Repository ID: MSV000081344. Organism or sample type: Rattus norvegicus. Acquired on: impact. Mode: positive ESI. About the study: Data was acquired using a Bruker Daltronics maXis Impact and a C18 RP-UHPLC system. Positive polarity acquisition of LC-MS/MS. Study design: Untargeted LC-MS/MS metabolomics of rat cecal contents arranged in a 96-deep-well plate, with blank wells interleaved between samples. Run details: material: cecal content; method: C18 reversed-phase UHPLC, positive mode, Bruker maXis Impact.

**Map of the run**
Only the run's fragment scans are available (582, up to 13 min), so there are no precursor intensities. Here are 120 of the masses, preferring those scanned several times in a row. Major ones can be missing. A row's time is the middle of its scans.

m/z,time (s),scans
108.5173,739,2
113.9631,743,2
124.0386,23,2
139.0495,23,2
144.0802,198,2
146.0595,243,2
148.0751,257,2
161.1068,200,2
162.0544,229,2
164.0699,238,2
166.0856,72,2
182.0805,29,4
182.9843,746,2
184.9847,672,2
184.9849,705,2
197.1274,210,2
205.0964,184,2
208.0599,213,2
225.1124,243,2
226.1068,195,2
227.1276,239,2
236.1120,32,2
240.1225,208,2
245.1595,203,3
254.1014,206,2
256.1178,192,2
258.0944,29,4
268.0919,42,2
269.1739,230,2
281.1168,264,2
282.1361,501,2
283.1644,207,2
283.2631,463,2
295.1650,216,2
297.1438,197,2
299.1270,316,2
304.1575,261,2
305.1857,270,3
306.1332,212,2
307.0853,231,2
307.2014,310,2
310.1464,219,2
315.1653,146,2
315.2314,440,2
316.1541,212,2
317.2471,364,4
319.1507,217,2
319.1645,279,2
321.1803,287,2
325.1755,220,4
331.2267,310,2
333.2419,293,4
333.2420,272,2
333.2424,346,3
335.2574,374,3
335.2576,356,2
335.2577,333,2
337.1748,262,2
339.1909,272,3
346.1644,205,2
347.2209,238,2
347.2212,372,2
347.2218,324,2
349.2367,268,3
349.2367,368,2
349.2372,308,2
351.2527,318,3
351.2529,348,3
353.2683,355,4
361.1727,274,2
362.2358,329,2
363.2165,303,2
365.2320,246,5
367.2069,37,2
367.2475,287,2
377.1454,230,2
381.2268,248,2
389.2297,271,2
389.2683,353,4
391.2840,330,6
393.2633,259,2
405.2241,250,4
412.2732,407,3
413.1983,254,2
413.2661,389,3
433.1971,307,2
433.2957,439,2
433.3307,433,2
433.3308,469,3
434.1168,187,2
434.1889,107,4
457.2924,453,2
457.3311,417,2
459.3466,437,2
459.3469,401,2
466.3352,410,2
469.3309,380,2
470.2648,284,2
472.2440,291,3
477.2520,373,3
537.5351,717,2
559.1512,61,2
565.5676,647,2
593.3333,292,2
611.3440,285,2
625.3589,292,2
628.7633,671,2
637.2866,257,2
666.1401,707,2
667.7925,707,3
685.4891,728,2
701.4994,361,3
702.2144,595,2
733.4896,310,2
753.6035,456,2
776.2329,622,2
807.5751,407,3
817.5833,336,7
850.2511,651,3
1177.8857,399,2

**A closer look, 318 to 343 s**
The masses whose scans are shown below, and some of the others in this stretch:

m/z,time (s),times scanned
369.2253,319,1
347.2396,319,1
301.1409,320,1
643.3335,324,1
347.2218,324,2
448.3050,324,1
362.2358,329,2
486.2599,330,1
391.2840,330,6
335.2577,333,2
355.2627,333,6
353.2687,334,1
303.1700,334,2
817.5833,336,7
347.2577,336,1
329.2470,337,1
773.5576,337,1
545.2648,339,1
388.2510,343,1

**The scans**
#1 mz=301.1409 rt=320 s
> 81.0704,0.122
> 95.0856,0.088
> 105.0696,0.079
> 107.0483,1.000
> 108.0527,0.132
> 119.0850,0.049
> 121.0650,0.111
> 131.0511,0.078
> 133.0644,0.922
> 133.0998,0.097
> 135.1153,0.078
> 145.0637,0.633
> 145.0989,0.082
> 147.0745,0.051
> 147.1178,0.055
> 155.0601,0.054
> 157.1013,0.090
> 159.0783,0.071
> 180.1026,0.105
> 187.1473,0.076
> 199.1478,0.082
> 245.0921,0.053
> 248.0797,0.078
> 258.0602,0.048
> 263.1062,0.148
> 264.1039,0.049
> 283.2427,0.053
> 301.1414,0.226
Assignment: Composition C18H21O4+; not identified further.
Assigned peaks:
- 301.1414: precursor
- 199.1478: C15H19+
- 187.1473: C14H19+
- 157.1013: C12H13+
- 145.0637: C10H9O+
- 135.1153: C10H15+
- 133.0998: C10H13+
- 133.0644: C9H9O+
- 121.0650: C8H9O+
- 119.0850: C9H11+
- 107.0483: C7H7O+
- 105.0696: C8H9+
- 95.0856: C7H11+
- 81.0704: C6H9+

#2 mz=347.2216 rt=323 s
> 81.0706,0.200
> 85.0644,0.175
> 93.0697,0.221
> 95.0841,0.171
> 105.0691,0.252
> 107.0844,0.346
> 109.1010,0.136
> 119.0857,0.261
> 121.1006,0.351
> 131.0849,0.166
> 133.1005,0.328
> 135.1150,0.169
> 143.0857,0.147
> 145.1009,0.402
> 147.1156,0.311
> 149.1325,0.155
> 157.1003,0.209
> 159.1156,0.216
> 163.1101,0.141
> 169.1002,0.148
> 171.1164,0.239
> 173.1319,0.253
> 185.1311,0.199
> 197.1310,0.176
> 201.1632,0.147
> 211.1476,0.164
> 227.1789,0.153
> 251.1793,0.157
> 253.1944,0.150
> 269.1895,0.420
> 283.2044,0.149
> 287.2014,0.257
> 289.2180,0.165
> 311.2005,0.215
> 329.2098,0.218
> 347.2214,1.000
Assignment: Composition C21H31O4+; not identified further.
Structure candidates, most likely first:
- 21-hydroxy-5beta-pregnane-3,11,20-trione, CC12CC(=O)C3C(CCC4CC(=O)CCC43C)C1CCC2C(=O)CO as [M+H]+: 20%
- Tetrahydrocortisone, CC12CCC(O)CC1CCC1C2C(=O)CC2(C)C1CCC2(O)C(=O)CO as [M+H-H2O]+: 14%
- CC(=O)OC1CCC2(C)C(CCC3C4CCC(=O)C4(C)CC(=O)C32)C1 as [M+H]+: 11%
- CC(=O)C1CCC2C3CCC45OC4OC(=O)CCC5(C)C3CCC12C as [M+H]+: 7%
- CC(=O)C1CCC2C3=CC(=O)C4CC(O)C(O)CC4(C)C3CCC12C as [M+H]+: 6%
- not listed: 42%
Assigned peaks:
- 347.2214: precursor
- 329.2098: C21H29O3+
- 311.2005: C21H27O2+
- 283.2044: C20H27O+
- 269.1895: C19H25O+
- 253.1944: C19H25+
- 251.1793: C19H23+
- 227.1789: C17H23+
- 211.1476: C16H19+
- 201.1632: C15H21+
- 197.1310: C15H17+
- 185.1311: C14H17+
- 173.1319: C13H17+
- 171.1164: C13H15+
- 169.1002: C13H13+
- 163.1101: C11H15O+
- 159.1156: C12H15+
- 157.1003: C12H13+
- 149.1325: C11H17+
- 147.1156: C11H15+
- 145.1009: C11H13+
- 143.0857: C11H11+
- 133.1005: C10H13+
- 131.0849: C10H11+
- 121.1006: C9H13+
- 119.0857: C9H11+
- 109.1010: C8H13+
- 107.0844: C8H11+
- 105.0691: C8H9+
- 95.0841: C7H11+
- 93.0697: C7H9+
- 85.0644: C5H9O+
- 81.0706: C6H9+

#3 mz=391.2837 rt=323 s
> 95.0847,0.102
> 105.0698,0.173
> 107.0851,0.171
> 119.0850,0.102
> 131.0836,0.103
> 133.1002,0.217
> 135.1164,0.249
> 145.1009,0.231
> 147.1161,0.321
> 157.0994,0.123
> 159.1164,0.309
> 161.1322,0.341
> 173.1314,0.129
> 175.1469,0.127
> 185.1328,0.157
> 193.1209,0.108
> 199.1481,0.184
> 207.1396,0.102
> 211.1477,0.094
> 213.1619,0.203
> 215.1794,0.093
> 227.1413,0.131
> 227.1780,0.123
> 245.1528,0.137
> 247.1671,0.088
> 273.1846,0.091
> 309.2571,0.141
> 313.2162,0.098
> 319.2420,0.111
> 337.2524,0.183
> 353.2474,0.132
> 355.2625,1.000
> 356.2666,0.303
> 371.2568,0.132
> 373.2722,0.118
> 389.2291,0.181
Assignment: Ion C24H39O4+, likely [M+H]+ of C24H38O4; structure open. Class: Steroids and steroid derivatives.
Structure candidates, most likely first:
- CC(CCC(=O)O)C1CCC2C3CC(=O)C4CC(O)CCC4(C)C3CCC12C as [M+H]+: 16%
- 3beta,7beta-Dihydroxychol-5-en-24-oic Acid, CC(CCC(=O)O)C1CCC2C3C(O)C=C4CC(O)CCC4(C)C3CCC12C as [M+H]+: 6%
- Muricholic acid, CC(CCC(=O)O)C1CCC2C3C(O)C(O)C4CC(O)CCC4(C)C3CCC12C as [M+H-H2O]+: 4%
- 12alpha-hydroxy-3-oxo-5beta-cholan-24-oate, CC(CCC(=O)O)C1CCC2C3CCC4CC(=O)CCC4(C)C3CC(O)C12C as [M+H]+: 4%
- not listed: 70%
Assigned peaks:
- 373.2722: C24H37O3+
- 355.2625: C24H35O2+
- 337.2524: C24H33O+
- 319.2420: C24H31+
- 313.2162: C21H29O2+
- 309.2571: C23H33+
- 273.1846: C18H25O2+
- 247.1671: C16H23O2+
- 245.1528: C16H21O2+
- 227.1780: C17H23+
- 215.1794: C16H23+
- 213.1619: C16H21+
- 211.1477: C16H19+
- 199.1481: C15H19+
- 193.1209: C12H17O2+
- 185.1328: C14H17+
- 175.1469: C13H19+
- 173.1314: C13H17+
- 161.1322: C12H17+
- 159.1164: C12H15+
- 147.1161: C11H15+
- 145.1009: C11H13+
- 135.1164: C10H15+
- 133.1002: C10H13+
- 119.0850: C9H11+
- 107.0851: C8H11+
- 105.0698: C8H9+
- 95.0847: C7H11+

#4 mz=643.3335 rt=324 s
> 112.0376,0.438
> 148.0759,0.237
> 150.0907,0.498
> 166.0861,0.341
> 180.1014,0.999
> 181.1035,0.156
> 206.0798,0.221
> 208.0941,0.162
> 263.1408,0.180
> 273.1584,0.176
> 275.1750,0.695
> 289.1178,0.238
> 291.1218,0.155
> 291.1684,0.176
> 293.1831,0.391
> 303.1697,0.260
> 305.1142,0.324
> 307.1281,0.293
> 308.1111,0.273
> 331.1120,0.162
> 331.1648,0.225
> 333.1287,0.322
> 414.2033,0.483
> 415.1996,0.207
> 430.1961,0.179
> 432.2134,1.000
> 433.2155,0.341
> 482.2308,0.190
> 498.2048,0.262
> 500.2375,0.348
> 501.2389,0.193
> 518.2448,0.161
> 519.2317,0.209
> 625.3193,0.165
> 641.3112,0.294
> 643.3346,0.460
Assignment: Losses from the precursor: H2O to 625.3193. Candidate ion formulas, none certain: C33H47N4O9+, score 0.12.

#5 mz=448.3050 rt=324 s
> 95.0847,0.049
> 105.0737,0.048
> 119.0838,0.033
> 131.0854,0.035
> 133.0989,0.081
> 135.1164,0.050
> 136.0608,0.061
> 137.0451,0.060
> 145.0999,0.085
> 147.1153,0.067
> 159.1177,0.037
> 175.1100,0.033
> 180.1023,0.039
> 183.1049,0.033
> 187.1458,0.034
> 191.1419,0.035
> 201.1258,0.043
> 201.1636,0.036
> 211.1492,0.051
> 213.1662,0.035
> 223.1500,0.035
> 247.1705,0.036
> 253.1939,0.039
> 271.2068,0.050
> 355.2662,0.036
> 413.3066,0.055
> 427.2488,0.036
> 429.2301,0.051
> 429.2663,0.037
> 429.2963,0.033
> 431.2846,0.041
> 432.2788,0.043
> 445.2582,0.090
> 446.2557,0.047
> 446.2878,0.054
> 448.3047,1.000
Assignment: Tentative composition C26H42NO5+.

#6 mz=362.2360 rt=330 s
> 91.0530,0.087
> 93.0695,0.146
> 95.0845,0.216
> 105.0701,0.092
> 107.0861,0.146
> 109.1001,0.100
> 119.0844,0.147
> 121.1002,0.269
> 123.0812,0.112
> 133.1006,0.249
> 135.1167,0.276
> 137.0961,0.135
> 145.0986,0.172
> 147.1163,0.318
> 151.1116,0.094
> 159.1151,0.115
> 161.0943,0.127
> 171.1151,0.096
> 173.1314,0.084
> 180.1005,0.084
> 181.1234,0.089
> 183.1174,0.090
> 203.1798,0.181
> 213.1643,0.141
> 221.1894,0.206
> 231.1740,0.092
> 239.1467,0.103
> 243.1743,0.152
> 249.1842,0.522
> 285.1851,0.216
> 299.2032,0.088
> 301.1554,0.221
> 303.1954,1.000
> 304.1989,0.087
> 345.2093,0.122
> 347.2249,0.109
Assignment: Losses from the precursor: NH3 to 345.2093. By mass alone: 173.1314 C13H17+, 151.1116 C10H15O+, 147.1163 C11H15+, 137.0961 C9H13O+, 135.1167 C10H15+, 133.1006 C10H13+, 121.1002 C9H13+, 119.0844 C9H11+, 109.1001 C8H13+, 107.0861 C8H11+, 105.0701 C8H9+, 95.0845 C7H11+, 93.0695 C7H9+.

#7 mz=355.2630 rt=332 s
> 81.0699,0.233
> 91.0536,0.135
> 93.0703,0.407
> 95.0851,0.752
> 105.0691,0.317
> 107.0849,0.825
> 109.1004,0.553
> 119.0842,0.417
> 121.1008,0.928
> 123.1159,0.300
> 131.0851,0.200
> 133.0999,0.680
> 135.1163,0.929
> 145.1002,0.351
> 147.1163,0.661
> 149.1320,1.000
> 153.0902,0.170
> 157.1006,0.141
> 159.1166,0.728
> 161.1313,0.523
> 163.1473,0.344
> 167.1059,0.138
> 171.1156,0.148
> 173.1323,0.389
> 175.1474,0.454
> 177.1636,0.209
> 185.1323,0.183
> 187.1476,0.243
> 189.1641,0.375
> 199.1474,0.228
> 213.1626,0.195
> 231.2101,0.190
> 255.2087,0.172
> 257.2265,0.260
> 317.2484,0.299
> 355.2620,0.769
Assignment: Comes out with scan 3, and the two masses fit one molecule, C24H38O4, as [M+H]+ there and [M+H-2H2O]+ here. The ion is then C24H35O2+.
Assigned peaks:
- 355.2620: precursor
- 257.2265: C19H29+
- 255.2087: C19H27+
- 231.2101: C17H27+
- 213.1626: C16H21+
- 199.1474: C15H19+
- 189.1641: C14H21+
- 187.1476: C14H19+
- 185.1323: C14H17+
- 177.1636: C13H21+
- 175.1474: C13H19+
- 173.1323: C13H17+
- 171.1156: C13H15+
- 167.1059: C10H15O2+
- 163.1473: C12H19+
- 161.1313: C12H17+
- 159.1166: C12H15+
- 157.1006: C12H13+
- 153.0902: C9H13O2+
- 149.1320: C11H17+
- 147.1163: C11H15+
- 145.1002: C11H13+
- 135.1163: C10H15+
- 133.0999: C10H13+
- 131.0851: C10H11+
- 123.1159: C9H15+
- 121.1008: C9H13+
- 119.0842: C9H11+
- 109.1004: C8H13+
- 107.0849: C8H11+
- 105.0691: C8H9+
- 95.0851: C7H11+
- 93.0703: C7H9+
- 91.0536: C7H7+
- 81.0699: C6H9+

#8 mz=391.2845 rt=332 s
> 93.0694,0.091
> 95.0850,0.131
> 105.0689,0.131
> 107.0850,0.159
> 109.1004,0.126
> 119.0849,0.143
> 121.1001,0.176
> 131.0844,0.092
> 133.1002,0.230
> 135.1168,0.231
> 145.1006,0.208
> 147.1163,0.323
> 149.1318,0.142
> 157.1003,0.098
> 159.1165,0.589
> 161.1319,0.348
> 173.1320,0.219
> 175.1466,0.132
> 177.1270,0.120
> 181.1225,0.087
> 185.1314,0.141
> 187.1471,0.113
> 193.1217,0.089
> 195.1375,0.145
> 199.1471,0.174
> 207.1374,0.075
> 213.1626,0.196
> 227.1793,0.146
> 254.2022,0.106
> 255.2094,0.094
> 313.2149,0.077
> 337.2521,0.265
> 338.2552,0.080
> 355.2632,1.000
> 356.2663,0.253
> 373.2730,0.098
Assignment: Ion C24H39O4+, likely [M+H]+ of C24H38O4; structure open. Class: Steroids and steroid derivatives.
Structure candidates, most likely first:
- CC(CCC(=O)O)C1CCC2C3CC(=O)C4CC(O)CCC4(C)C3CCC12C as [M+H]+: 16%
- 3beta,7beta-Dihydroxychol-5-en-24-oic Acid, CC(CCC(=O)O)C1CCC2C3C(O)C=C4CC(O)CCC4(C)C3CCC12C as [M+H]+: 6%
- Muricholic acid, CC(CCC(=O)O)C1CCC2C3C(O)C(O)C4CC(O)CCC4(C)C3CCC12C as [M+H-H2O]+: 4%
- 12alpha-hydroxy-3-oxo-5beta-cholan-24-oate, CC(CCC(=O)O)C1CCC2C3CCC4CC(=O)CCC4(C)C3CC(O)C12C as [M+H]+: 4%
- not listed: 70%
Assigned peaks:
- 373.2730: C24H37O3+
- 355.2632: C24H35O2+
- 337.2521: C24H33O+
- 313.2149: C21H29O2+
- 255.2094: C19H27+
- 254.2022: C19H26+•
- 227.1793: C17H23+
- 213.1626: C16H21+
- 207.1374: C13H19O2+
- 199.1471: C15H19+
- 195.1375: C12H19O2+
- 193.1217: C12H17O2+
- 187.1471: C14H19+
- 185.1314: C14H17+
- 181.1225: C11H17O2+
- 177.1270: C12H17O+
- 175.1466: C13H19+
- 173.1320: C13H17+
- 161.1319: C12H17+
- 159.1165: C12H15+
- 157.1003: C12H13+
- 149.1318: C11H17+
- 147.1163: C11H15+
- 145.1006: C11H13+
- 135.1168: C10H15+
- 133.1002: C10H13+
- 131.0844: C10H11+
- 121.1001: C9H13+
- 119.0849: C9H11+
- 109.1004: C8H13+
- 107.0850: C8H11+
- 105.0689: C8H9+
- 95.0850: C7H11+
- 93.0694: C7H9+

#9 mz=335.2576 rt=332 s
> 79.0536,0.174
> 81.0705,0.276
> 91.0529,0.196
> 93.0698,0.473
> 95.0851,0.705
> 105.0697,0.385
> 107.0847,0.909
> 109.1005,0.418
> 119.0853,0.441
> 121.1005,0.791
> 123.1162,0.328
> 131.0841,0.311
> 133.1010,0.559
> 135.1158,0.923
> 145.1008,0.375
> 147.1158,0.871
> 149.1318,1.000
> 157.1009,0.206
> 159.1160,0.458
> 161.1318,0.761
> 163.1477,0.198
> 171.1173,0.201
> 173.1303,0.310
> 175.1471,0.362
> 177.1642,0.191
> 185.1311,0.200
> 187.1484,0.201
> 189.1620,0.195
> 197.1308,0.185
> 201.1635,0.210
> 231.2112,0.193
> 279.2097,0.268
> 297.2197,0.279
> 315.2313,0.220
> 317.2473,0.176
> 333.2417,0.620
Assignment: Composition C21H35O3+; not identified further.
Assigned peaks:
- 317.2473: C21H33O2+
- 231.2112: C17H27+
- 201.1635: C15H21+
- 189.1620: C14H21+
- 187.1484: C14H19+
- 175.1471: C13H19+
- 163.1477: C12H19+
- 161.1318: C12H17+
- 159.1160: C12H15+
- 157.1009: C12H13+
- 149.1318: C11H17+
- 147.1158: C11H15+
- 145.1008: C11H13+
- 135.1158: C10H15+
- 133.1010: C10H13+
- 131.0841: C10H11+
- 123.1162: C9H15+
- 121.1005: C9H13+
- 119.0853: C9H11+
- 109.1005: C8H13+
- 107.0847: C8H11+
- 105.0697: C8H9+
- 95.0851: C7H11+
- 93.0698: C7H9+
- 91.0529: C7H7+
- 81.0705: C6H9+
- 79.0536: C6H7+

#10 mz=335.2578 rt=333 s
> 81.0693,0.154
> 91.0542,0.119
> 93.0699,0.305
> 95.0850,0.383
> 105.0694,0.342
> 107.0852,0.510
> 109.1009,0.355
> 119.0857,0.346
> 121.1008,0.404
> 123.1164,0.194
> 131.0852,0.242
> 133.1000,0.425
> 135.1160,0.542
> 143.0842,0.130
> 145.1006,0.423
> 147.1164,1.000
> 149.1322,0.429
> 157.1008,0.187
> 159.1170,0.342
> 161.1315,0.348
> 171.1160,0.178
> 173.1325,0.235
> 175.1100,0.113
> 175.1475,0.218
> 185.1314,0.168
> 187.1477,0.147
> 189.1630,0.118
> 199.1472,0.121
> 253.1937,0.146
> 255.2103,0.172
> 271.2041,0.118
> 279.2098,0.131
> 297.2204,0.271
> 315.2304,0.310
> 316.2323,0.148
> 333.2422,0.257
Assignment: Ion C21H35O3+, likely [M+H]+ of C21H34O3; structure open.
Structure candidates for C21H34O3 [M+H]+, most likely first:
- 11-Keto-pregnanediol, CC(O)C1CCC2C3CCC4CC(O)CCC4(C)C3C(=O)CC12C: 17%
- CC(=O)C1(O)CCC2C3CCC4CC(O)CCC4(C)C3CCC21C: 17%
- CC1OC(O)C23CCC4C(CCC5CC(O)CCC54C)C2CCC13: 3%
- not listed: 63%
Assigned peaks:
- 271.2041: C19H27O+
- 255.2103: C19H27+
- 253.1937: C19H25+
- 189.1630: C14H21+
- 187.1477: C14H19+
- 175.1475: C13H19+
- 175.1100: C12H15O+
- 173.1325: C13H17+
- 171.1160: C13H15+
- 161.1315: C12H17+
- 159.1170: C12H15+
- 157.1008: C12H13+
- 149.1322: C11H17+
- 147.1164: C11H15+
- 145.1006: C11H13+
- 143.0842: C11H11+
- 135.1160: C10H15+
- 133.1000: C10H13+
- 131.0852: C10H11+
- 123.1164: C9H15+
- 121.1008: C9H13+
- 119.0857: C9H11+
- 109.1009: C8H13+
- 107.0852: C8H11+
- 105.0694: C8H9+
- 95.0850: C7H11+
- 93.0699: C7H9+
- 91.0542: C7H7+
- 81.0693: C6H9+

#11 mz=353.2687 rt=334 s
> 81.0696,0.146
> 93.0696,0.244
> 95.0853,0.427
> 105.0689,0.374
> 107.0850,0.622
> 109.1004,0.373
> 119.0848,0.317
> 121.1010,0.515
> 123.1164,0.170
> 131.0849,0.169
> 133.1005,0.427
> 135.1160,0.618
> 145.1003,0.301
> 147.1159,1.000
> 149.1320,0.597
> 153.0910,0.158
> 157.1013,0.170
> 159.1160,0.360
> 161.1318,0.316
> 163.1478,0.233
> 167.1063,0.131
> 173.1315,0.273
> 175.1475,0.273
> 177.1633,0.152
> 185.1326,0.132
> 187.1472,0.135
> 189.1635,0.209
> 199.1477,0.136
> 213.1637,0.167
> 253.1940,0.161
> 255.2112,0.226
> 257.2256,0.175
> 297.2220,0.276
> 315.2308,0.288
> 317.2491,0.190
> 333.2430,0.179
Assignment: Ion C21H37O4+, likely [M+H]+ of C21H36O4; structure open.
Assigned peaks:
- 257.2256: C19H29+
- 255.2112: C19H27+
- 253.1940: C19H25+
- 189.1635: C14H21+
- 187.1472: C14H19+
- 185.1326: C14H17+
- 177.1633: C13H21+
- 175.1475: C13H19+
- 173.1315: C13H17+
- 167.1063: C10H15O2+
- 163.1478: C12H19+
- 161.1318: C12H17+
- 159.1160: C12H15+
- 157.1013: C12H13+
- 153.0910: C9H13O2+
- 149.1320: C11H17+
- 147.1159: C11H15+
- 145.1003: C11H13+
- 135.1160: C10H15+
- 133.1005: C10H13+
- 131.0849: C10H11+
- 123.1164: C9H15+
- 121.1010: C9H13+
- 119.0848: C9H11+
- 109.1004: C8H13+
- 107.0850: C8H11+
- 105.0689: C8H9+
- 95.0853: C7H11+
- 93.0696: C7H9+
- 81.0696: C6H9+

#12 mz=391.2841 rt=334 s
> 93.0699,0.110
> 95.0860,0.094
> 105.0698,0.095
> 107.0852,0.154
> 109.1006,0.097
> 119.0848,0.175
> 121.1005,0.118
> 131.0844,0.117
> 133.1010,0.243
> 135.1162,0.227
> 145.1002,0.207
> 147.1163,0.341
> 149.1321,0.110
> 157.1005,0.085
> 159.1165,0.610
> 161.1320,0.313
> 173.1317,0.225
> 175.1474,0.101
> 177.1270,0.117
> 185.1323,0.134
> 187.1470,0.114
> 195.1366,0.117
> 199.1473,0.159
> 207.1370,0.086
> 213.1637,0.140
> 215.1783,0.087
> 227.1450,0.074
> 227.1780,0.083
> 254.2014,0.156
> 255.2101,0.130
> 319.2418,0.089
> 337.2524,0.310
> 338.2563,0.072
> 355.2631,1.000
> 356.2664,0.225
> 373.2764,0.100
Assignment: Ion C24H39O4+, likely [M+H]+ of C24H38O4; structure open. Class: Steroids and steroid derivatives.
Structure candidates, most likely first:
- CC(CCC(=O)O)C1CCC2C3CC(=O)C4CC(O)CCC4(C)C3CCC12C as [M+H]+: 16%
- 3beta,7beta-Dihydroxychol-5-en-24-oic Acid, CC(CCC(=O)O)C1CCC2C3C(O)C=C4CC(O)CCC4(C)C3CCC12C as [M+H]+: 6%
- Muricholic acid, CC(CCC(=O)O)C1CCC2C3C(O)C(O)C4CC(O)CCC4(C)C3CCC12C as [M+H-H2O]+: 4%
- 12alpha-hydroxy-3-oxo-5beta-cholan-24-oate, CC(CCC(=O)O)C1CCC2C3CCC4CC(=O)CCC4(C)C3CC(O)C12C as [M+H]+: 4%
- not listed: 70%
Assigned peaks:
- 355.2631: C24H35O2+
- 337.2524: C24H33O+
- 319.2418: C24H31+
- 255.2101: C19H27+
- 254.2014: C19H26+•
- 227.1780: C17H23+
- 215.1783: C16H23+
- 213.1637: C16H21+
- 207.1370: C13H19O2+
- 199.1473: C15H19+
- 195.1366: C12H19O2+
- 187.1470: C14H19+
- 185.1323: C14H17+
- 177.1270: C12H17O+
- 175.1474: C13H19+
- 173.1317: C13H17+
- 161.1320: C12H17+
- 159.1165: C12H15+
- 157.1005: C12H13+
- 149.1321: C11H17+
- 147.1163: C11H15+
- 145.1002: C11H13+
- 135.1162: C10H15+
- 133.1010: C10H13+
- 131.0844: C10H11+
- 121.1005: C9H13+
- 119.0848: C9H11+
- 109.1006: C8H13+
- 107.0852: C8H11+
- 105.0698: C8H9+
- 95.0860: C7H11+
- 93.0699: C7H9+

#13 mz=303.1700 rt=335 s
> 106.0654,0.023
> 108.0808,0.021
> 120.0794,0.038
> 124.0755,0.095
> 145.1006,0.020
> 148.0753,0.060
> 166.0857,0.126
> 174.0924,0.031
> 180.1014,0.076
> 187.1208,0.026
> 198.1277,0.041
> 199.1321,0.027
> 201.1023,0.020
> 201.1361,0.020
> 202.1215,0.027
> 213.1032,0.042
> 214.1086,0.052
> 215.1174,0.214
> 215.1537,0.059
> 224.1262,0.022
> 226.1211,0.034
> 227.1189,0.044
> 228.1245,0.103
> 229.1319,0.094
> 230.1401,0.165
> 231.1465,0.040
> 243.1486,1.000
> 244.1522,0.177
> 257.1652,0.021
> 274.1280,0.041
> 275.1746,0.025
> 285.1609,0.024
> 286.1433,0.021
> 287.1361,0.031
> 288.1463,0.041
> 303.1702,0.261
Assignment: Tentatively CCC1=C(C)C(=O)NC1=Cc1[nH]c(C)c(CCC(=O)O)c1C or a related isomer (C17H22N2O3, [M+H]+). Class: Tetrapyrroles and derivatives.
Structure candidates for C17H22N2O3 [M+H]+, most likely first:
- CCC1=C(C)C(=O)NC1=Cc1[nH]c(C)c(CCC(=O)O)c1C: 20%
- CCC1=C(CC)C(=Cc2[nH]cc(CCC(=O)O)c2C)NC1=O: 4%
- CCC1=C(C)C(=O)NC1=Cc1cc(C)c(CCCC(=O)O)[nH]1: 3%
- not listed: 73%
Assigned peaks:
- 303.1702: precursor
- 243.1486: C15H19N2O+
- 230.1401: C14H18N2O+•
- 229.1319: C14H17N2O+
- 228.1245: C14H16N2O+•
- 215.1537: C14H19N2+
- 215.1174: C13H15N2O+
- 198.1277: C14H16N+
- 180.1014: C10H14NO2+
- 166.0857: C9H12NO2+
- 148.0753: C9H10NO+
- 124.0755: C7H10NO+

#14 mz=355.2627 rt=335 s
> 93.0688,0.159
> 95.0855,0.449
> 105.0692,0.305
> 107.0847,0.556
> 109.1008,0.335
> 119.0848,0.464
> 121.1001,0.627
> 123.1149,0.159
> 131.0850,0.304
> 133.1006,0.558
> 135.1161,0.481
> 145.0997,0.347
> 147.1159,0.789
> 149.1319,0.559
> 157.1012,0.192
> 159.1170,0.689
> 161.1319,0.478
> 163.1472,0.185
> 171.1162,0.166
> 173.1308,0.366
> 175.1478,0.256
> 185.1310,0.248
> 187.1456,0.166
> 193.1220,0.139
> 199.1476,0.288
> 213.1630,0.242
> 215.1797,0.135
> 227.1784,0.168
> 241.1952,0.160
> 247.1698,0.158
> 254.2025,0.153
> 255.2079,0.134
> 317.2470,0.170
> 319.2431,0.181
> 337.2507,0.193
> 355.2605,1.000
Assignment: Elutes with scan 3, and the two masses fit one molecule, C24H38O4, as [M+H]+ there and [M+H-2H2O]+ here. That would make the ion C24H35O2+.
Assigned peaks:
- 355.2605: precursor
- 337.2507: C24H33O+
- 317.2470: C21H33O2+
- 255.2079: C19H27+
- 254.2025: C19H26+•
- 247.1698: C16H23O2+
- 241.1952: C18H25+
- 227.1784: C17H23+
- 215.1797: C16H23+
- 213.1630: C16H21+
- 199.1476: C15H19+
- 193.1220: C12H17O2+
- 185.1310: C14H17+
- 175.1478: C13H19+
- 173.1308: C13H17+
- 171.1162: C13H15+
- 163.1472: C12H19+
- 161.1319: C12H17+
- 159.1170: C12H15+
- 157.1012: C12H13+
- 149.1319: C11H17+
- 147.1159: C11H15+
- 145.0997: C11H13+
- 135.1161: C10H15+
- 133.1006: C10H13+
- 131.0850: C10H11+
- 121.1001: C9H13+
- 119.0848: C9H11+
- 109.1008: C8H13+
- 107.0847: C8H11+
- 105.0692: C8H9+
- 95.0855: C7H11+
- 93.0688: C7H9+

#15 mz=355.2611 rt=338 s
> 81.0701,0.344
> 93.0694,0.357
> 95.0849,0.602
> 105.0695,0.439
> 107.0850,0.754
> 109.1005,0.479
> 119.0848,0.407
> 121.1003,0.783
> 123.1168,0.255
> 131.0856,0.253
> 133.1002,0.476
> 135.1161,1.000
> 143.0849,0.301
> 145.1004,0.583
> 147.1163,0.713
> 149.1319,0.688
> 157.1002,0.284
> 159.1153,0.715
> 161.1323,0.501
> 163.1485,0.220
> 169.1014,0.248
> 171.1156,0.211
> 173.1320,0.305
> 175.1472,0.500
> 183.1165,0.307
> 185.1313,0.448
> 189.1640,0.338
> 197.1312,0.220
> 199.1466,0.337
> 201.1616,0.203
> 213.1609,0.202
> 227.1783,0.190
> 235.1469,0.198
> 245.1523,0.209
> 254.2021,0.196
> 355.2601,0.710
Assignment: This mass peaks at the same time as that of scan 3, and the two masses fit one molecule, C24H38O4, as [M+H]+ there and [M+H-2H2O]+ here. So this ion is probably C24H35O2+.
Assigned peaks:
- 355.2601: precursor
- 254.2021: C19H26+•
- 245.1523: C16H21O2+
- 227.1783: C17H23+
- 201.1616: C15H21+
- 199.1466: C15H19+
- 197.1312: C15H17+
- 189.1640: C14H21+
- 185.1313: C14H17+
- 183.1165: C14H15+
- 175.1472: C13H19+
- 173.1320: C13H17+
- 171.1156: C13H15+
- 169.1014: C13H13+
- 163.1485: C12H19+
- 161.1323: C12H17+
- 159.1153: C12H15+
- 157.1002: C12H13+
- 149.1319: C11H17+
- 147.1163: C11H15+
- 145.1004: C11H13+
- 143.0849: C11H11+
- 135.1161: C10H15+
- 133.1002: C10H13+
- 131.0856: C10H11+
- 123.1168: C9H15+
- 121.1003: C9H13+
- 119.0848: C9H11+
- 109.1005: C8H13+
- 107.0850: C8H11+
- 105.0695: C8H9+
- 95.0849: C7H11+
- 93.0694: C7H9+
- 81.0701: C6H9+

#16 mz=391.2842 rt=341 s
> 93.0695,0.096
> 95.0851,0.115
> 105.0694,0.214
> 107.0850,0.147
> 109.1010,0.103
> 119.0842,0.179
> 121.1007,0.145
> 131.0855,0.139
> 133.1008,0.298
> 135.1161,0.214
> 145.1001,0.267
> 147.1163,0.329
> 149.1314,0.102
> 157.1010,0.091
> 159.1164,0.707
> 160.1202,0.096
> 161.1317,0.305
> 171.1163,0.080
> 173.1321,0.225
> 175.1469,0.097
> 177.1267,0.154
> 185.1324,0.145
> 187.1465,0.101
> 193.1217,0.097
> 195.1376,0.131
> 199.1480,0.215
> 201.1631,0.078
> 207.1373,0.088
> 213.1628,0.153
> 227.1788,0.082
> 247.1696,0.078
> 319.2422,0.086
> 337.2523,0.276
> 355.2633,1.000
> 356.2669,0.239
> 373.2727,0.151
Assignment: Composition C24H39O4+; not identified further. Class: Steroids and steroid derivatives.
Assigned peaks:
- 373.2727: C24H37O3+
- 355.2633: C24H35O2+
- 337.2523: C24H33O+
- 319.2422: C24H31+
- 247.1696: C16H23O2+
- 227.1788: C17H23+
- 213.1628: C16H21+
- 207.1373: C13H19O2+
- 201.1631: C15H21+
- 199.1480: C15H19+
- 195.1376: C12H19O2+
- 193.1217: C12H17O2+
- 187.1465: C14H19+
- 185.1324: C14H17+
- 177.1267: C12H17O+
- 175.1469: C13H19+
- 173.1321: C13H17+
- 171.1163: C13H15+
- 161.1317: C12H17+
- 159.1164: C12H15+
- 157.1010: C12H13+
- 149.1314: C11H17+
- 147.1163: C11H15+
- 145.1001: C11H13+
- 135.1161: C10H15+
- 133.1008: C10H13+
- 131.0855: C10H11+
- 121.1007: C9H13+
- 119.0842: C9H11+
- 109.1010: C8H13+
- 107.0850: C8H11+
- 105.0694: C8H9+
- 95.0851: C7H11+
- 93.0695: C7H9+

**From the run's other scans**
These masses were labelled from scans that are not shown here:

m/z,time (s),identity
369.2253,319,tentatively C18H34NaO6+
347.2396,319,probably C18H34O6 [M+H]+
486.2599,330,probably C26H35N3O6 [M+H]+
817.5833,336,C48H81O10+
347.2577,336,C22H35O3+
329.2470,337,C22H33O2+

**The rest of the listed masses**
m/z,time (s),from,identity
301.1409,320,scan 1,C18H21O4+
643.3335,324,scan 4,unlabelled
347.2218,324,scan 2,C21H31O4+
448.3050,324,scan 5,tentatively C26H42NO5+
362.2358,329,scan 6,unlabelled
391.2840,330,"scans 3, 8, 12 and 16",probably C24H38O4 [M+H]+
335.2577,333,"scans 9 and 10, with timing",probably [M+H-H2O]+ of the molecule that gives 353.2687 (C21H36O4)
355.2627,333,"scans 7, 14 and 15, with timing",probably [M+H-2H2O]+ of the molecule that gives 391.2840 (C24H38O4)
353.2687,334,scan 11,probably C21H36O4 [M+H]+
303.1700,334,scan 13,"tentatively CCC1=C(C)C(=O)NC1=Cc1[nH]c(C)c(CCC(=O)O)c1C or an isomer, C17H22N2O3 [M+H]+"
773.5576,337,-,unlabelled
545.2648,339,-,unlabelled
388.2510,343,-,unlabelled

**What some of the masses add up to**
- At 330 s, 2 masses probably come from one molecule, C24H38O4: 391.2840 [M+H]+ and 355.2627 [M+H-2H2O]+.
- At 334 s, 2 masses probably come from one molecule, C21H36O4: 353.2687 [M+H]+ and 335.2577 [M+H-H2O]+.